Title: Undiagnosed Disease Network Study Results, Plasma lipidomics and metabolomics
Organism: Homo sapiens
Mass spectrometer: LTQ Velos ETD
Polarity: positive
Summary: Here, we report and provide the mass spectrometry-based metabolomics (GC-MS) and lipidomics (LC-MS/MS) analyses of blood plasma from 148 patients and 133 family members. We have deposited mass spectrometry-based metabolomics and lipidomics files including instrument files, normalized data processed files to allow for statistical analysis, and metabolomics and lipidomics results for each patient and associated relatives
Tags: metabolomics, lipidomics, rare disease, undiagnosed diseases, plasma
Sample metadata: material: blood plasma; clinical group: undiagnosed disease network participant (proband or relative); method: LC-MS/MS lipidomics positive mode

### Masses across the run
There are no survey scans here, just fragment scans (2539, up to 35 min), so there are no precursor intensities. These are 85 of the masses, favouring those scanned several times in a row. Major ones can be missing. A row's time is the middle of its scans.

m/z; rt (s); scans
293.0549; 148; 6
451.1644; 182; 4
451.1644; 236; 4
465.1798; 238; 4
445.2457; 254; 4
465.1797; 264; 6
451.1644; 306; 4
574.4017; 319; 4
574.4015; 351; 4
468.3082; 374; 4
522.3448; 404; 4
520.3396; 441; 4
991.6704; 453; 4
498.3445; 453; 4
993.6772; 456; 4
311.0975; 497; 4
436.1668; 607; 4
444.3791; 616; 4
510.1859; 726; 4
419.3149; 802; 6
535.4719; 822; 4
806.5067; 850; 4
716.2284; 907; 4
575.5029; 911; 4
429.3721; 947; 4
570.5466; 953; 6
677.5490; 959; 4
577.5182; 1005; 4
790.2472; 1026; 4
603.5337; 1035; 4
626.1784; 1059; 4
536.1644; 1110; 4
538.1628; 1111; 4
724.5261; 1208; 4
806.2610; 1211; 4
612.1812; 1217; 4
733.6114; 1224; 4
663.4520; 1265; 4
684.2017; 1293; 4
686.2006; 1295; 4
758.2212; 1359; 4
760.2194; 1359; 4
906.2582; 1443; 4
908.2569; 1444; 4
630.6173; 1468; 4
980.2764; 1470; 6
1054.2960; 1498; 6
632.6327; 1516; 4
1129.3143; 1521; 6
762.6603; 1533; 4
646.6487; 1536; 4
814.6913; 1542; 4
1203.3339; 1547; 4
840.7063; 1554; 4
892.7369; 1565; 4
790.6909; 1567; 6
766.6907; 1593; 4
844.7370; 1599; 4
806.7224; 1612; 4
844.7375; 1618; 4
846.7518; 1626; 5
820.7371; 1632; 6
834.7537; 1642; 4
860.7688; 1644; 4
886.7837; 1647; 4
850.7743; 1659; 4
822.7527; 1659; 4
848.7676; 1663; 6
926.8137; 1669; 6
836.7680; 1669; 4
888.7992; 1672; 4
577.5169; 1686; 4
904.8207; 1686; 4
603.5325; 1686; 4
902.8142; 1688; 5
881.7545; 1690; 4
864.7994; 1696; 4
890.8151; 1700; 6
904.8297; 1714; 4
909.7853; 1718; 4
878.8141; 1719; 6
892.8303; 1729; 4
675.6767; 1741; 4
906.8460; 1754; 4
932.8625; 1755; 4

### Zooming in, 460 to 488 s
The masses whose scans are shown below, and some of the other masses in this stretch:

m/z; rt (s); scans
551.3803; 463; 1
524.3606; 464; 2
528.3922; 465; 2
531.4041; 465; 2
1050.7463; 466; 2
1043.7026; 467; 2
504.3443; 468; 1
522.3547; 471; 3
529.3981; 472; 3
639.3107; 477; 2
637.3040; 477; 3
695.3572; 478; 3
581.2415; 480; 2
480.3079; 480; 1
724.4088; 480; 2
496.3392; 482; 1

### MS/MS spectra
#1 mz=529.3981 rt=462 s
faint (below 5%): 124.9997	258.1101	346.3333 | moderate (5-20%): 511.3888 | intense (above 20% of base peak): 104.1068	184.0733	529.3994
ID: Losses from the precursor: H2O to 511.3888. Tentative formulas, best first: C32H53N2O4+, score 0.73; C25H58N2O7P+, score 0.25. The first would be C32H52N2O4 as [M+H]+. If C32H53N2O4+: assigned ions: 511.3888 C32H51N2O3+, 104.1068 C5H14NO+.

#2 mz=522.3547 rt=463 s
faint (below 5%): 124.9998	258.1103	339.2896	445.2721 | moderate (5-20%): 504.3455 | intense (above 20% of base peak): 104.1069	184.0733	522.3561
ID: lysophosphatidylcholine; LPC 18:1; C26H52NO7P; [M+H]+.
Peak formulas, by exact mass:
104.1069 = C5H14NO+
184.0733 = C5H15NO4P+
504.3455 = C26H51NO6P+
522.3561 = precursor

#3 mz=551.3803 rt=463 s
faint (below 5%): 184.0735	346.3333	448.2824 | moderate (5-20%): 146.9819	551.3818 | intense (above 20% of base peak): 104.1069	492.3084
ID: Losses from the precursor: C3H9N to 492.3084. Low-mass fragments fit 104.1069 C5H14NO+.

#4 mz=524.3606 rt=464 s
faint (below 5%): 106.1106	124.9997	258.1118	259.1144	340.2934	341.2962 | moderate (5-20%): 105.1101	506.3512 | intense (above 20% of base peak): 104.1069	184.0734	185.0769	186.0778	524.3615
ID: Composition C26H53NO7P+; not identified further. Likely class: Glycerophospholipids. What was isolated is the M+2 isotope of that ion.

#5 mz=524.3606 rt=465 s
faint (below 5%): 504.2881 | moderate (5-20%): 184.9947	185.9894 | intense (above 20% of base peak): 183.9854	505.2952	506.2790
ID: Tentative composition C26H53NO7P+. What was isolated is the M+2 isotope of that ion.

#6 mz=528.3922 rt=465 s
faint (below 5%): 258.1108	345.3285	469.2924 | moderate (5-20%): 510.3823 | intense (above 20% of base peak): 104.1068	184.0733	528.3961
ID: Low-mass fragments fit 104.1068 C5H14NO+. Tentative formulas, best first: C28H55N3O4P+, score 0.09.

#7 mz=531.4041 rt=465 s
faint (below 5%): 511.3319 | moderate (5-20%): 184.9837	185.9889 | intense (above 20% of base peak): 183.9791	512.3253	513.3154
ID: Tentative composition C33H55O5+. A better scan would help confirm this. Much of the strong signal is not assigned to this ion.

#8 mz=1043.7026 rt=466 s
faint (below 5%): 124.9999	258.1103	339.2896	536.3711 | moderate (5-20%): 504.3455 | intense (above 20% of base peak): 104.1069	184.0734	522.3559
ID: Elutes with scan 2, and the two masses fit one molecule, C26H52NO7P, as [M+H]+ there and [2M+H]+ here. So this ion is probably C52H105N2O14P2+.
Peak formulas, by exact mass:
104.1069 = C5H14NO+
184.0734 = C5H15NO4P+

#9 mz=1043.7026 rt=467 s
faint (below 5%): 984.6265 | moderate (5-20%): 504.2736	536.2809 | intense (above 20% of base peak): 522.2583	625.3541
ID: Comes out with scan 2, and the two masses fit one molecule, C26H52NO7P, as [M+H]+ there and [2M+H]+ here. That would make the ion C52H105N2O14P2+.

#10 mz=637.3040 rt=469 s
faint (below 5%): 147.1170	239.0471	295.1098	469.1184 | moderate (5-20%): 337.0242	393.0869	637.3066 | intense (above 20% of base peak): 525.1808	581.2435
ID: Tentative composition C33H51O8P2+. This ion alone may not settle the call.
Peak formulas, by exact mass:
337.0242 = C11H15O8P2+
393.0869 = C15H23O8P2+
525.1808 = C25H35O8P2+
581.2435 = C29H43O8P2+
637.3066 = precursor

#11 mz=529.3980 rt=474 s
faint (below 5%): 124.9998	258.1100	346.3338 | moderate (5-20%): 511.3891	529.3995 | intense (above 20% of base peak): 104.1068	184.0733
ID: Tentative formulas, best first: C32H53N2O4+, score 0.75; C25H58N2O7P+, score 0.14. The first would be C32H52N2O4 as [M+H]+. If C32H53N2O4+: fragment formulas: 511.3891 C32H51N2O3+, 104.1068 C5H14NO+.

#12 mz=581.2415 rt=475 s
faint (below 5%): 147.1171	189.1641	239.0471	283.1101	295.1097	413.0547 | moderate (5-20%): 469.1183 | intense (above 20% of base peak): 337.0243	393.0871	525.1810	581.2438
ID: Losses from the precursor: C4H8 to 525.1810. Low-mass fragments fit 147.1171 C11H15+. Tentative formulas, best first: C29H43O8P2+, score 0.17.

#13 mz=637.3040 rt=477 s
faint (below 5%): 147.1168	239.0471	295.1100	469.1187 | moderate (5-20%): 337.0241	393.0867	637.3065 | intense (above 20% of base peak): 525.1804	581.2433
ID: Tentative composition C33H51O8P2+. This ion alone may not settle the call.
Peak formulas, by exact mass:
337.0241 = C11H15O8P2+
393.0867 = C15H23O8P2+
525.1804 = C25H35O8P2+
581.2433 = C29H43O8P2+
637.3065 = precursor

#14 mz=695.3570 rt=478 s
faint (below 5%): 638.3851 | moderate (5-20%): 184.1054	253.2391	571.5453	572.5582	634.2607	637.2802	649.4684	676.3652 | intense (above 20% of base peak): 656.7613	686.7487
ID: Tentative composition C35H57N2O8P2+. This ion alone may not settle the call. Much of the strong signal is not assigned to this ion.

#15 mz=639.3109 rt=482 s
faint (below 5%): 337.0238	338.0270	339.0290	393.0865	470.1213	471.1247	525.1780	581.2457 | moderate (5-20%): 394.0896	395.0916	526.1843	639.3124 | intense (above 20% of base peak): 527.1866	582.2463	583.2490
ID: Losses from the precursor: C4H8 to 583.2490. Tentative formulas, best first: C31H47N2O12+, score 0.16.

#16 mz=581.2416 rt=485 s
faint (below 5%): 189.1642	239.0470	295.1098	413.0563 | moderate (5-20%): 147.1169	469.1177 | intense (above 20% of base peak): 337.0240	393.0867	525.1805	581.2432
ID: Losses from the precursor: C4H8 to 525.1805. Low-mass fragments fit 147.1169 C11H15+. Tentative formulas, best first: C29H43O8P2+, score 0.20.

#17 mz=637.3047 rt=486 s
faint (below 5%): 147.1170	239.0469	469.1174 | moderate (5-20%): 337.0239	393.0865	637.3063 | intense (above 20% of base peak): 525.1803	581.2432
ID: Tentative composition C33H51O8P2+. This ion alone may not settle the call.
Peak formulas, by exact mass:
337.0239 = C11H15O8P2+
393.0865 = C15H23O8P2+
525.1803 = C25H35O8P2+
581.2432 = C29H43O8P2+
637.3063 = precursor

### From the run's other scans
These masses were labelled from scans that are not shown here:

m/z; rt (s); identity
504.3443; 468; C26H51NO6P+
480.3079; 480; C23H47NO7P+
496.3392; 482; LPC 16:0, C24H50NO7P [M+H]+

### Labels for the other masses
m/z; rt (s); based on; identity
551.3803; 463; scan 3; unknown
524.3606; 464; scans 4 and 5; perhaps an isotope peak of C26H53NO7P+
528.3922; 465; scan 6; unknown
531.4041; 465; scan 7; tentatively C33H55O5+ (the spectrum may be mixed)
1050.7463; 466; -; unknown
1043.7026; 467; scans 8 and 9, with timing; probably [2M+H]+ of the molecule that gives 522.3547 (LPC 18:1)
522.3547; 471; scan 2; LPC 18:1, C26H52NO7P [M+H]+
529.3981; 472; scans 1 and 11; unknown
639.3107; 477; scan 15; unknown
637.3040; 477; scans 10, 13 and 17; tentatively C33H51O8P2+
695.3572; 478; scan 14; tentatively C35H57N2O8P2+ (the spectrum may be mixed)
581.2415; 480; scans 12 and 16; unknown
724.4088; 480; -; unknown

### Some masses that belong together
- At 471 s, 2 masses probably come from one molecule, LPC 18:1 (C26H52NO7P): 522.3547 [M+H]+ and 1043.7026 [2M+H]+.